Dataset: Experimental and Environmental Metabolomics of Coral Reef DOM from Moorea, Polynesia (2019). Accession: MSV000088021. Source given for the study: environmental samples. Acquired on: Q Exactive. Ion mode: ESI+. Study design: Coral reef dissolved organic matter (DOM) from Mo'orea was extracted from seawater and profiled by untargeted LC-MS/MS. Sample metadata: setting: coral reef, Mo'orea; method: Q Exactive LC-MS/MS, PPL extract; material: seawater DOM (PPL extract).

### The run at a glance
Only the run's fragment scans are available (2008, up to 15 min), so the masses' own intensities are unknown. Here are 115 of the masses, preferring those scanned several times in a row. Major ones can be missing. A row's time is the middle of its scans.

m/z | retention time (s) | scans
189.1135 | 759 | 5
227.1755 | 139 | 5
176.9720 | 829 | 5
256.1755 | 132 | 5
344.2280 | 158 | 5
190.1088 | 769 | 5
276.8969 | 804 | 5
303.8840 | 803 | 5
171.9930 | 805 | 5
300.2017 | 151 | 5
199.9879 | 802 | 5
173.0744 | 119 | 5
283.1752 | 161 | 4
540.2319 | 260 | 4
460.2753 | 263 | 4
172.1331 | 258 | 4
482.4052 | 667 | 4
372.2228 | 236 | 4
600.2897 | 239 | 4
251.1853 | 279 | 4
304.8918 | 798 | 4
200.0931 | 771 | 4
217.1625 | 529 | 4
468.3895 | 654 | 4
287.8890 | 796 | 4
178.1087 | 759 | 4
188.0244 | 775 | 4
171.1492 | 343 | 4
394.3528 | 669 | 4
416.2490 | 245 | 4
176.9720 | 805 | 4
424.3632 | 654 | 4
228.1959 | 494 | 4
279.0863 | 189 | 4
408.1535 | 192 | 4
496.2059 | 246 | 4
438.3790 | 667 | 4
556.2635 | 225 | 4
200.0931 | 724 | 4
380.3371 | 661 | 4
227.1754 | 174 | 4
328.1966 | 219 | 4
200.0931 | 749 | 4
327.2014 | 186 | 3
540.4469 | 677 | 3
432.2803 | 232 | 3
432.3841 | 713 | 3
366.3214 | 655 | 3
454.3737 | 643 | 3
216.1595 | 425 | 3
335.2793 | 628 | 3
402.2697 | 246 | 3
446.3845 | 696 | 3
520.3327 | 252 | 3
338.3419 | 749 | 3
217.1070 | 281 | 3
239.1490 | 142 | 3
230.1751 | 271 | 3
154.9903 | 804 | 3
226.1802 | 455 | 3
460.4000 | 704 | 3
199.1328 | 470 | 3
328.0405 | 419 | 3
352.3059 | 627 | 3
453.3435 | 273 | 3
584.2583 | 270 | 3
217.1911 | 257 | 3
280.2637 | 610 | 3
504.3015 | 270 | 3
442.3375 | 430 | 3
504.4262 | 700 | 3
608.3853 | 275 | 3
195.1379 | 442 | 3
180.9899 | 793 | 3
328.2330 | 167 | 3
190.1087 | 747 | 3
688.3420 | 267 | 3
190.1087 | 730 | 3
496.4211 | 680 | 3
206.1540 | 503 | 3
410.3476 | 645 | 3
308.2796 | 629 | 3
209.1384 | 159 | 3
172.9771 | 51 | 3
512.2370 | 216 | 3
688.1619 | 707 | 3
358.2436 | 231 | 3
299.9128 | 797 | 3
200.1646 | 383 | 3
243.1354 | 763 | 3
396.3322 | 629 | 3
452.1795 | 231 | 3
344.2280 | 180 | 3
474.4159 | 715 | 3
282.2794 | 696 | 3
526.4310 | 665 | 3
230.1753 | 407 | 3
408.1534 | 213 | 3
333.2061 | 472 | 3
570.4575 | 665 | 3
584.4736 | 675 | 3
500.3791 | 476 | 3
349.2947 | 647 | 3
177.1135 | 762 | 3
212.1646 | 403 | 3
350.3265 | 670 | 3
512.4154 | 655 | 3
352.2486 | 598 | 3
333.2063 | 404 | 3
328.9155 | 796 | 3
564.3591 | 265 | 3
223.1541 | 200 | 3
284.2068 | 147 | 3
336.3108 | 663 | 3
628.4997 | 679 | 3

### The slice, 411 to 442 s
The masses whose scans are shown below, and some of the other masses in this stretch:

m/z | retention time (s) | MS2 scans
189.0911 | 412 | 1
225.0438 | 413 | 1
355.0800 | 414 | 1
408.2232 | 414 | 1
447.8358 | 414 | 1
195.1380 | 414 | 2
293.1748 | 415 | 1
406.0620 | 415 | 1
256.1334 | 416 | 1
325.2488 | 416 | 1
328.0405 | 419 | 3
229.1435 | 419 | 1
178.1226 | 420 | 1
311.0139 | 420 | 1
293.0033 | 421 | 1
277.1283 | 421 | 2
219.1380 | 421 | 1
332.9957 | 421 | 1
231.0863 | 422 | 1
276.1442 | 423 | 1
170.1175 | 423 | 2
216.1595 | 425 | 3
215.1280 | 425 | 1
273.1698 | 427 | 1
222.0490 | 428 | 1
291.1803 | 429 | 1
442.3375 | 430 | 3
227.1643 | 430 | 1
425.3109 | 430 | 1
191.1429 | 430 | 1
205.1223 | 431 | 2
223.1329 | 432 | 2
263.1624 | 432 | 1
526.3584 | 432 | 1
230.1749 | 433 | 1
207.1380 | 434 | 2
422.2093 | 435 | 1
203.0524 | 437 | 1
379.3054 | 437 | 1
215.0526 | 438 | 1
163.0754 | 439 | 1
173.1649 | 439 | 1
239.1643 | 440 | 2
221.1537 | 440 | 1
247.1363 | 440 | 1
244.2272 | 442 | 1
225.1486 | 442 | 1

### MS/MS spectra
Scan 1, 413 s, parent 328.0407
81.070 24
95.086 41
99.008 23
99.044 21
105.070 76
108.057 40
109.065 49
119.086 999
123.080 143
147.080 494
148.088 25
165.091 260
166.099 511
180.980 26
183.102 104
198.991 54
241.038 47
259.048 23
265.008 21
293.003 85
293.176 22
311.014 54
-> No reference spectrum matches. Candidate ion formulas, none certain: C14H15ClNO4S+ 0.38. Fragments with one fitting formula: 123.080 C8H11O+, 119.086 C9H11+, 105.070 C8H9+.

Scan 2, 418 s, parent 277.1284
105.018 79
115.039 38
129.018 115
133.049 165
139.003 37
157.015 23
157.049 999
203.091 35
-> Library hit: Triethyl citrate; C12H20O7; [M+H]+; CCOC(=O)CC(O)(CC(=O)OCC)C(=O)OCC. (Organic acids and derivatives > Carboxylic acids and derivatives).
Peak assignments:
m/z 105.018 C3H5O4+
m/z 115.039 C5H7O3+
m/z 129.018 C5H5O4+
m/z 133.049 C5H9O4+
m/z 157.049 C7H9O4+
m/z 203.091 C9H15O5+ (loss of C3H6O2)

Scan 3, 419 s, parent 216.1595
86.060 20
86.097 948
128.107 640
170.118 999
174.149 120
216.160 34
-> [M+H]+ of C11H21NO3: Ethyl 3-(N-butylacetamido)propionate, CCCCN(CCC(=O)OCC)C(C)=O. Class: Carboxylic acids and derivatives.
Ranked candidates for C11H21NO3 [M+H]+:
96% Ethyl 3-(N-butylacetamido)propionate, CCCCN(CCC(=O)OCC)C(C)=O
4% not listed
Peak assignments:
m/z 86.097 C5H12N+
m/z 128.107 C7H14NO+ (loss of C4H8O2)
m/z 170.118 C9H16NO2+ (loss of C2H6O)
m/z 174.149 C9H20NO2+ (loss of C2H2O)
m/z 216.160 precursor

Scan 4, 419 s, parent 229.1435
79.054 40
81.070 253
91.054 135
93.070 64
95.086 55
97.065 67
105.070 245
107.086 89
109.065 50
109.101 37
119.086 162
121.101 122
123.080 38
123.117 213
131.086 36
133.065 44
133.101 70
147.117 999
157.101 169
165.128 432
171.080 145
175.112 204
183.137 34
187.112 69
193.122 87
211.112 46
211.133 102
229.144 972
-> [M+H]+ of C12H20O4. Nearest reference: FA 12:2;O2; the fit is partial. Class: fatty acid.
Peak assignments:
m/z 79.054 C6H7+
m/z 81.070 C6H9+
m/z 91.054 C7H7+
m/z 93.070 C7H9+
m/z 95.086 C7H11+
m/z 97.065 C6H9O+
m/z 105.070 C8H9+
m/z 107.086 C8H11+
m/z 109.065 C7H9O+
m/z 109.101 C8H13+
m/z 119.086 C9H11+
m/z 121.101 C9H13+
m/z 123.080 C8H11O+
m/z 123.117 C9H15+
m/z 133.101 C10H13+
m/z 147.117 C11H15+
m/z 157.101 C12H13+
m/z 165.128 C11H17O+ (loss of CH2O2 + H2O)
m/z 175.112 C12H15O+ (loss of 3 H2O)
m/z 183.137 C11H19O2+ (loss of CH2O2)
m/z 193.122 C12H17O2+ (loss of 2 H2O)
m/z 229.144 precursor

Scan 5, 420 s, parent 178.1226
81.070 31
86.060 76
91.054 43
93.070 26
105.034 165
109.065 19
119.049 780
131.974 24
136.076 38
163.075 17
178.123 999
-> The ion is C11H16NO+. Class: Benzene and substituted derivatives.
Peak assignments:
m/z 81.070 C6H9+ (loss of C5H7NO)
m/z 86.060 C4H8NO+ (loss of C7H8)
m/z 91.054 C7H7+ (loss of C4H9NO)
m/z 105.034 C7H5O+ (loss of C4H11N)
m/z 119.049 C8H7O+ (loss of C3H9N)
m/z 136.076 C8H10NO+ (loss of C3H6)
m/z 178.123 precursor

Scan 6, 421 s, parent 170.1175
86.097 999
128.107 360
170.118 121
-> The ion is C9H16NO2+. May be an in-source fragment.
Peak assignments:
m/z 86.097 C5H12N+ (loss of C4H4O2)
m/z 128.107 C7H14NO+ (loss of C2H2O)
m/z 170.118 precursor

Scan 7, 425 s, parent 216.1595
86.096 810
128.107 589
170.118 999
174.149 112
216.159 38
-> [M+H]+ of C11H21NO3: Ethyl 3-(N-butylacetamido)propionate, CCCCN(CCC(=O)OCC)C(C)=O. Class: Carboxylic acids and derivatives.
Ranked candidates for C11H21NO3 [M+H]+:
96% Ethyl 3-(N-butylacetamido)propionate, CCCCN(CCC(=O)OCC)C(C)=O
4% not listed
Peak assignments:
m/z 86.096 C5H12N+
m/z 128.107 C7H14NO+ (loss of C4H8O2)
m/z 170.118 C9H16NO2+ (loss of C2H6O)
m/z 174.149 C9H20NO2+ (loss of C2H2O)
m/z 216.159 precursor

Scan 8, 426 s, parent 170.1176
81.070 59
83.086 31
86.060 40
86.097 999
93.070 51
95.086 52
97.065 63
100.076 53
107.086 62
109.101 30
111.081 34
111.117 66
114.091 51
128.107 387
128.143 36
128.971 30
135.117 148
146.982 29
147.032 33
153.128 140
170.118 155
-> The ion is C9H16NO2+. May be an in-source fragment.
Peak assignments:
m/z 81.070 C6H9+ (loss of C3H7NO2)
m/z 86.060 C4H8NO+ (loss of C5H8O)
m/z 86.097 C5H12N+ (loss of C4H4O2)
m/z 93.070 C7H9+ (loss of C2H7NO2)
m/z 95.086 C7H11+ (loss of C2H5NO2)
m/z 97.065 C6H9O+ (loss of C3H7NO)
m/z 100.076 C5H10NO+ (loss of C4H6O)
m/z 107.086 C8H11+ (loss of CH5NO2)
m/z 111.117 C8H15+ (loss of CHNO2)
m/z 114.091 C6H12NO+ (loss of C3H4O)
m/z 128.107 C7H14NO+ (loss of C2H2O)
m/z 170.118 precursor

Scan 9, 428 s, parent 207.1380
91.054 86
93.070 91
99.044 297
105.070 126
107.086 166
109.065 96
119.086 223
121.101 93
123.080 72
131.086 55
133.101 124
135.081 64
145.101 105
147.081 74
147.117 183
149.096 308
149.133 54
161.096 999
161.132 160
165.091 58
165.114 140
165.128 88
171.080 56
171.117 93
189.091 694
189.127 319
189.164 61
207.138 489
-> The ion is C13H19O2+.
Peak assignments:
m/z 91.054 C7H7+
m/z 93.070 C7H9+
m/z 99.044 C5H7O2+
m/z 105.070 C8H9+
m/z 107.086 C8H11+
m/z 109.065 C7H9O+ (loss of C6H10O)
m/z 119.086 C9H11+ (loss of C4H8O2)
m/z 121.101 C9H13+ (loss of C4H6O2)
m/z 123.080 C8H11O+ (loss of C5H8O)
m/z 131.086 C10H11+ (loss of C3H8O2)
m/z 133.101 C10H13+ (loss of C3H6O2)
m/z 135.081 C9H11O+ (loss of C4H8O)
m/z 145.101 C11H13+ (loss of C2H6O2)
m/z 147.081 C10H11O+ (loss of C3H8O)
m/z 147.117 C11H15+ (loss of C2H4O2)
m/z 149.096 C10H13O+ (loss of C3H6O)
m/z 149.133 C11H17+ (loss of C2H2O2)
m/z 161.096 C11H13O+ (loss of C2H6O)
m/z 161.132 C12H17+ (loss of CH2O2)
m/z 165.091 C10H13O2+ (loss of C3H6)
m/z 165.128 C11H17O+ (loss of C2H2O)
m/z 171.117 C13H15+ (loss of 2 H2O)
m/z 189.127 C13H17O+ (loss of H2O)
m/z 207.138 precursor

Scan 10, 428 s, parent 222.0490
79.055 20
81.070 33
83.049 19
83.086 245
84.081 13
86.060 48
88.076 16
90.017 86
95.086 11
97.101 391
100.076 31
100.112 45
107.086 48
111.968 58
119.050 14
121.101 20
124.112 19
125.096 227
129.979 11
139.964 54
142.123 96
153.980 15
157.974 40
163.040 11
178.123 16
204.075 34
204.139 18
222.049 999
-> Ion C8H17BrNO+, likely [M+H]+ of C8H16BrNO; structure open. Class: Fatty Acyls.
Ranked candidates for C8H16BrNO [M+H]+:
50% 8-bromooctanamide, NC(=O)CCCCCCCBr
50% not listed
Peak assignments:
m/z 79.055 C6H7+
m/z 81.070 C6H9+
m/z 83.049 C5H7O+
m/z 83.086 C6H11+
m/z 86.060 C4H8NO+
m/z 88.076 C4H10NO+
m/z 97.101 C7H13+
m/z 100.076 C5H10NO+
m/z 100.112 C6H14N+
m/z 107.086 C8H11+
m/z 124.112 C8H14N+
m/z 142.123 C8H16NO+ (loss of HBr)
m/z 222.049 precursor

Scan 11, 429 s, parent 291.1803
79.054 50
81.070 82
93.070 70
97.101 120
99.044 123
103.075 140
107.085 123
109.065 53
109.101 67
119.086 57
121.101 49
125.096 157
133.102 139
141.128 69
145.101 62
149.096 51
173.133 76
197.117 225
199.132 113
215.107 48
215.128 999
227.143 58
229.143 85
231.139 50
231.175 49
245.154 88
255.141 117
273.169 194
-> Ion C14H27O6+, likely [M+H]+ of C14H26O6; structure open.
Ranked candidates for C14H26O6 [M+H]+:
10% O=C(CCCCCCCC(=O)OCCCO)OCCO (in silico)
5% COCCOCCOC(=O)CCCCCCCC(=O)O (in silico)
85% not listed
Peak assignments:
m/z 79.054 C6H7+
m/z 81.070 C6H9+
m/z 93.070 C7H9+
m/z 97.101 C7H13+
m/z 99.044 C5H7O2+
m/z 103.075 C5H11O2+
m/z 107.085 C8H11+
m/z 109.065 C7H9O+
m/z 109.101 C8H13+
m/z 119.086 C9H11+
m/z 121.101 C9H13+
m/z 125.096 C8H13O+
m/z 133.102 C10H13+
m/z 141.128 C9H17O+
m/z 145.101 C11H13+
m/z 149.096 C10H13O+
m/z 173.133 C13H17+
m/z 197.117 C11H17O3+
m/z 199.132 C11H19O3+ (loss of C3H8O3)
m/z 215.128 C11H19O4+ (loss of C3H8O2)
m/z 229.143 C12H21O4+ (loss of C2H6O2)
m/z 273.169 C14H25O5+ (loss of H2O)

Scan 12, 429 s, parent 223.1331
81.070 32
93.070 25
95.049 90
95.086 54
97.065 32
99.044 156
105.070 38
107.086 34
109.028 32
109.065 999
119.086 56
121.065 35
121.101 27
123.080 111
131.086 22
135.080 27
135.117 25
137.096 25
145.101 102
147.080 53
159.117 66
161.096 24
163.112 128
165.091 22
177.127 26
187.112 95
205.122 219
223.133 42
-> The ion is C13H19O3+.
Peak assignments:
m/z 95.049 C6H7O+
m/z 95.086 C7H11+
m/z 99.044 C5H7O2+
m/z 109.065 C7H9O+
m/z 119.086 C9H11+
m/z 123.080 C8H11O+
m/z 145.101 C11H13+ (loss of C2H6O3)
m/z 147.080 C10H11O+ (loss of C3H8O2)
m/z 159.117 C12H15+ (loss of CH2O2 + H2O)
m/z 163.112 C11H15O+ (loss of C2H4O2)
m/z 187.112 C13H15O+ (loss of 2 H2O)
m/z 205.122 C13H17O2+ (loss of H2O)
m/z 223.133 precursor

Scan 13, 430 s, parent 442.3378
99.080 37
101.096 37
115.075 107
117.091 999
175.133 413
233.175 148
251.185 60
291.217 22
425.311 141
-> Likely PPG (7), CC(O)COC(C)COC(C)COC(C)COC(C)COC(C)COC(C)CO (C21H44O8, [M+NH4]+). Class: Organooxygen compounds.
Ranked candidates for C21H44O8 [M+NH4]+:
76% PPG (7), CC(O)COC(C)COC(C)COC(C)COC(C)COC(C)COC(C)CO
4% CC(O)COCC(C)OCC(C)OCC(C)OCC(C)OCC(C)OCC(C)O
20% not listed
Peak assignments:
m/z 115.075 C6H11O2+
m/z 117.091 C6H13O2+
m/z 175.133 C9H19O3+
m/z 233.175 C12H25O4+
m/z 251.185 C12H27O5+
m/z 425.311 C21H45O8+ (loss of NH3)

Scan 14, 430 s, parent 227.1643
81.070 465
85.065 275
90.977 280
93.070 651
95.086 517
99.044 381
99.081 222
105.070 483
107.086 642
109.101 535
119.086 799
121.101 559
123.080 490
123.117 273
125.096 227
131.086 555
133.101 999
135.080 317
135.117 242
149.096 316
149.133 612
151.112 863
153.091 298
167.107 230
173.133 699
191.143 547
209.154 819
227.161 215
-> The ion is C13H23O3+.
Peak assignments:
m/z 81.070 C6H9+
m/z 85.065 C5H9O+
m/z 93.070 C7H9+
m/z 95.086 C7H11+
m/z 99.044 C5H7O2+
m/z 99.081 C6H11O+
m/z 105.070 C8H9+
m/z 107.086 C8H11+
m/z 109.101 C8H13+
m/z 119.086 C9H11+
m/z 121.101 C9H13+
m/z 123.080 C8H11O+
m/z 123.117 C9H15+
m/z 125.096 C8H13O+
m/z 131.086 C10H11+
m/z 133.101 C10H13+
m/z 135.117 C10H15+ (loss of C3H8O3)
m/z 149.096 C10H13O+
m/z 149.133 C11H17+ (loss of C2H6O3)
m/z 151.112 C10H15O+ (loss of C3H8O2)
m/z 153.091 C9H13O2+ (loss of C4H10O)
m/z 167.107 C10H15O2+ (loss of C3H8O)
m/z 173.133 C13H17+ (loss of 3 H2O)
m/z 191.143 C13H19O+ (loss of 2 H2O)
m/z 209.154 C13H21O2+ (loss of H2O)

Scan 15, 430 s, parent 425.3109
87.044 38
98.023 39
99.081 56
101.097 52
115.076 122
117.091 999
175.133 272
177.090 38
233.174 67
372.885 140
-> Elutes with scan 13, and the two masses fit one molecule, C21H44O8, as [M+NH4]+ there and [M+H]+ here. Tentatively PPG (7), CC(O)COC(C)COC(C)COC(C)COC(C)COC(C)COC(C)CO (C21H44O8, [M+H]+). Class: Organooxygen compounds.
Ranked candidates for C21H44O8 [M+H]+:
68% PPG (7), CC(O)COC(C)COC(C)COC(C)COC(C)COC(C)COC(C)CO
7% CC(O)COCC(C)OCC(C)OCC(C)OCC(C)OCC(C)OCC(C)O
6% OCCCOCCCOCCCOCCCOCCCOCCCOCCCO
19% not listed
Peak assignments:
m/z 99.081 C6H11O+
m/z 101.097 C6H13O+
m/z 115.076 C6H11O2+
m/z 117.091 C6H13O2+
m/z 175.133 C9H19O3+
m/z 233.174 C12H25O4+

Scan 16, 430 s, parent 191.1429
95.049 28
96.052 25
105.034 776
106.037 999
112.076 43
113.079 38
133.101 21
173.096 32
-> The ion is C13H19O+. A better scan would help confirm this.

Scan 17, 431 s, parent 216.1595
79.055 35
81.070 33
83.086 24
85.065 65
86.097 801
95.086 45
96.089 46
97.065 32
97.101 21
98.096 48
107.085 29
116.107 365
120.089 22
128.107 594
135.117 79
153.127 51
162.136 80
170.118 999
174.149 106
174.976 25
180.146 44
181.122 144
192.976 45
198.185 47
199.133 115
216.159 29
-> [M+H]+ of C11H21NO3: Ethyl 3-(N-butylacetamido)propionate, CCCCN(CCC(=O)OCC)C(C)=O. Class: Carboxylic acids and derivatives.
Ranked candidates for C11H21NO3 [M+H]+:
91% Ethyl 3-(N-butylacetamido)propionate, CCCCN(CCC(=O)OCC)C(C)=O
9% not listed
Peak assignments:
m/z 85.065 C5H9O+
m/z 86.097 C5H12N+
m/z 95.086 C7H11+
m/z 98.096 C6H12N+
m/z 116.107 C6H14NO+
m/z 128.107 C7H14NO+ (loss of C4H8O2)
m/z 135.117 C10H15+
m/z 153.127 C10H17O+ (loss of CH5NO2)
m/z 170.118 C9H16NO2+ (loss of C2H6O)
m/z 174.149 C9H20NO2+ (loss of C2H2O)
m/z 181.122 C11H17O2+ (loss of H2O + NH3)
m/z 199.133 C11H19O3+ (loss of NH3)
m/z 216.159 precursor

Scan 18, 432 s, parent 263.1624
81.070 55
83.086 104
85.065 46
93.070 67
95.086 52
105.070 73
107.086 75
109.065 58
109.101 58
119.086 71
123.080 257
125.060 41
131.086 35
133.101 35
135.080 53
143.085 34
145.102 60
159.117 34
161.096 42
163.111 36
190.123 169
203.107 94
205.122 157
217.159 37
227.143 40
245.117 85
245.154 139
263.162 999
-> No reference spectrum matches. No confident formula. Fragments with one fitting formula: 163.111 C11H15O+, 159.117 C12H15+, 135.080 C9H11O+, 125.060 C7H9O2+, 123.080 C8H11O+, 109.101 C8H13+, 109.065 C7H9O+, 107.086 C8H11+, 95.086 C7H11+, 93.070 C7H9+, 85.065 C5H9O+, 83.086 C6H11+, 81.070 C6H9+.

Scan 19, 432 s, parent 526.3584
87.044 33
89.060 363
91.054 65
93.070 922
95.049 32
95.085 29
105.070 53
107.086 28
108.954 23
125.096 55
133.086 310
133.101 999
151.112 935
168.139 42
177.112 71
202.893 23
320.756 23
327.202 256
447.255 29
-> Tentative composition C25H52NO10+.
Peak assignments:
m/z 89.060 C4H9O2+
m/z 91.054 C7H7+
m/z 93.070 C7H9+
m/z 105.070 C8H9+
m/z 125.096 C8H13O+
m/z 133.086 C6H13O3+
m/z 133.101 C10H13+
m/z 151.112 C10H15O+
m/z 168.139 C10H18NO+
m/z 177.112 C8H17O4+
m/z 327.202 C14H31O8+

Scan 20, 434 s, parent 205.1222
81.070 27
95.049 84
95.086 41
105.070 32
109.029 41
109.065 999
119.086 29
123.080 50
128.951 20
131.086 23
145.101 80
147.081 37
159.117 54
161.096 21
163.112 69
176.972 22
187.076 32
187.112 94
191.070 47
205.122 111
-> The ion is C13H17O2+.
Peak assignments:
m/z 95.049 C6H7O+
m/z 95.086 C7H11+
m/z 109.029 C6H5O2+ (loss of C7H12)
m/z 109.065 C7H9O+ (loss of C6H8O)
m/z 123.080 C8H11O+ (loss of C5H6O)
m/z 145.101 C11H13+ (loss of C2H4O2)
m/z 159.117 C12H15+ (loss of CH2O2)
m/z 163.112 C11H15O+ (loss of C2H2O)
m/z 187.112 C13H15O+ (loss of H2O)
m/z 205.122 precursor

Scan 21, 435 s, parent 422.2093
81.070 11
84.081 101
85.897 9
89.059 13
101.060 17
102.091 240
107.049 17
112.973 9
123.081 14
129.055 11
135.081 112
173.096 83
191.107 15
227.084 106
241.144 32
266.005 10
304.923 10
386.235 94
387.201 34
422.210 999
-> Ion C23H33ClNO4+, likely [M+H]+ of C23H32ClNO4; structure open. Class: Benzene and substituted derivatives.
Ranked candidates for C23H32ClNO4 [M+H]+:
12% CN(C)CC(O)COc1ccc(C(C)(C)c2ccc(OCC(O)CCl)cc2)cc1 (in silico)
7% CCNCC(O)COc1ccc(C(C)(C)c2ccc(OCC(O)CCl)cc2)cc1 (in silico)
81% not listed
Peak assignments:
m/z 81.070 C6H9+
m/z 84.081 C5H10N+
m/z 101.060 C5H9O2+
m/z 102.091 C5H12NO+
m/z 107.049 C7H7O+
m/z 123.081 C8H11O+
m/z 129.055 C6H9O3+
m/z 135.081 C9H11O+
m/z 173.096 C12H13O+
m/z 191.107 C12H15O2+
m/z 227.084 C12H16ClO2+
m/z 241.144 C13H21O4+
m/z 422.210 precursor

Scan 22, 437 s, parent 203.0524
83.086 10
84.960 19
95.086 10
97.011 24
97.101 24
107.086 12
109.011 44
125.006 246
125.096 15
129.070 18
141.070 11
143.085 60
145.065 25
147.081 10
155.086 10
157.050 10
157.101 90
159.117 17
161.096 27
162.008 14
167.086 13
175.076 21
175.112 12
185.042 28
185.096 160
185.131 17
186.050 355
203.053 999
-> [M+H]+ of C12H10OS; a weak lead is Diphenylsulfoxide, [O-][S+](c1ccccc1)c1ccccc1 or something close to it.
Ranked candidates for C12H10OS [M+H]+:
40% Diphenylsulfoxide, [O-][S+](c1ccccc1)c1ccccc1
3% C=[S+]([O-])(C1=C=CC=C1)c1ccccc1 (in silico)
57% not listed
Peak assignments:
m/z 97.011 C5H5S+
m/z 109.011 C6H5S+ (loss of C6H6O)
m/z 125.006 C6H5OS+ (loss of C6H6)
m/z 129.070 C10H9+ (loss of C2H2OS)
m/z 143.085 C11H11+ (loss of COS)
m/z 145.065 C10H9O+ (loss of C2H2S)
m/z 185.042 C12H9S+ (loss of H2O)
m/z 186.050 C12H10S+•
m/z 203.053 precursor

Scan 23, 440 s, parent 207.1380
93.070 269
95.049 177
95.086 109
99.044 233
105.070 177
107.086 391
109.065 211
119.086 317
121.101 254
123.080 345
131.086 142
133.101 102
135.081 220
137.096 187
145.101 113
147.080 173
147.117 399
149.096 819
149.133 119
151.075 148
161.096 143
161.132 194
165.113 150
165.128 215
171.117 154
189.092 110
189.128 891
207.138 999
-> The ion is C13H19O2+.
Peak assignments:
m/z 93.070 C7H9+
m/z 95.049 C6H7O+
m/z 95.086 C7H11+
m/z 99.044 C5H7O2+
m/z 105.070 C8H9+
m/z 107.086 C8H11+
m/z 109.065 C7H9O+ (loss of C6H10O)
m/z 119.086 C9H11+ (loss of C4H8O2)
m/z 121.101 C9H13+ (loss of C4H6O2)
m/z 123.080 C8H11O+ (loss of C5H8O)
m/z 131.086 C10H11+ (loss of C3H8O2)
m/z 133.101 C10H13+ (loss of C3H6O2)
m/z 135.081 C9H11O+ (loss of C4H8O)
m/z 137.096 C9H13O+ (loss of C4H6O)
m/z 145.101 C11H13+ (loss of C2H6O2)
m/z 147.080 C10H11O+ (loss of C3H8O)
m/z 147.117 C11H15+ (loss of C2H4O2)
m/z 149.096 C10H13O+ (loss of C3H6O)
m/z 149.133 C11H17+ (loss of C2H2O2)
m/z 151.075 C9H11O2+ (loss of C4H8)
m/z 161.096 C11H13O+ (loss of C2H6O)
m/z 161.132 C12H17+ (loss of CH2O2)
m/z 165.128 C11H17O+ (loss of C2H2O)
m/z 171.117 C13H15+ (loss of 2 H2O)
m/z 189.128 C13H17O+ (loss of H2O)
m/z 207.138 precursor

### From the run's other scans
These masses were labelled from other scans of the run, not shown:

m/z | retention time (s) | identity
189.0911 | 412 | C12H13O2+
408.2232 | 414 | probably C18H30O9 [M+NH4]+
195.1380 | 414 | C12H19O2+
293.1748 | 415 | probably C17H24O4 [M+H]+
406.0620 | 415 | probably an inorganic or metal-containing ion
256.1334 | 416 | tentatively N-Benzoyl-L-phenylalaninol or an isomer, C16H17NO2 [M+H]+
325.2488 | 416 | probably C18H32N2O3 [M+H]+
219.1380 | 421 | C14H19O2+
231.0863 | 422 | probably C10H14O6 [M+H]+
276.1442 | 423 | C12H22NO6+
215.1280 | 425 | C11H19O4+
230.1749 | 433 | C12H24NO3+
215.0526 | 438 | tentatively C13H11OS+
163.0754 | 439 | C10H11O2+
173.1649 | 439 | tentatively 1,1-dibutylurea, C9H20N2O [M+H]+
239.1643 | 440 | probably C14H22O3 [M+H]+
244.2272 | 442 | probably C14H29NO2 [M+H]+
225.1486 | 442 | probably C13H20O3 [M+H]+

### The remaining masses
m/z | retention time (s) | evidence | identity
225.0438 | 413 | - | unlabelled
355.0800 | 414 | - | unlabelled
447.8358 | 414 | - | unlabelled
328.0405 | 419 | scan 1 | unlabelled
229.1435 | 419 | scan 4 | tentatively FA 12:2;O2 or an isomer, C12H20O4 [M+H]+
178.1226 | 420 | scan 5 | C11H16NO+
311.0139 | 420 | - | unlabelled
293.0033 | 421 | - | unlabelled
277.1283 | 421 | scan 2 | putatively Triethyl citrate, C12H20O7 [M+H]+, usually a lab contaminant
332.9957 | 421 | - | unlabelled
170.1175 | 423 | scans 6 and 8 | C9H16NO2+
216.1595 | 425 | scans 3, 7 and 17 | Ethyl 3-(N-butylacetamido)propionate, C11H21NO3 [M+H]+
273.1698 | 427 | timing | probably [M+H-H2O]+ of the molecule that gives 291.1803 (C14H26O6)
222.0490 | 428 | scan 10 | probably C8H16BrNO [M+H]+
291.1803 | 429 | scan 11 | probably C14H26O6 [M+H]+
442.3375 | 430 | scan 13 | likely PPG (7), C21H44O8 [M+NH4]+, usually a lab contaminant
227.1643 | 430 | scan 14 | C13H23O3+
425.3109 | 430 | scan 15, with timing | probably [M+H]+ of the molecule that gives 442.3375 (likely PPG (7)), usually a lab contaminant
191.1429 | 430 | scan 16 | probably C13H19O+
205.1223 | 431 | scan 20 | C13H17O2+
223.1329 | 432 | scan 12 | C13H19O3+
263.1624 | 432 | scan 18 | unlabelled
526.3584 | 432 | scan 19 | tentatively C25H52NO10+
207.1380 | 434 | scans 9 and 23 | C13H19O2+
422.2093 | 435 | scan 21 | probably C23H32ClNO4 [M+H]+
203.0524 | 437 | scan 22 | tentatively Diphenylsulfoxide or an isomer, C12H10OS [M+H]+, usually a lab contaminant
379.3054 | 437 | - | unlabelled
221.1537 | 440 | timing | probably [M+H-H2O]+ of the molecule that gives 239.1643 (C14H22O3)
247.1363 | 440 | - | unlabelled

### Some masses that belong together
- At 429 s, 2 masses probably come from one molecule, C14H26O6: 291.1803 [M+H]+ and 273.1698 [M+H-H2O]+.
- At 430 s, 2 masses probably come from one molecule, likely PPG (7) (C21H44O8), usually a lab contaminant: 442.3375 [M+NH4]+ and 425.3109 [M+H]+.
- At 440 s, 2 masses probably come from one molecule, C14H22O3: 239.1643 [M+H]+ and 221.1537 [M+H-H2O]+.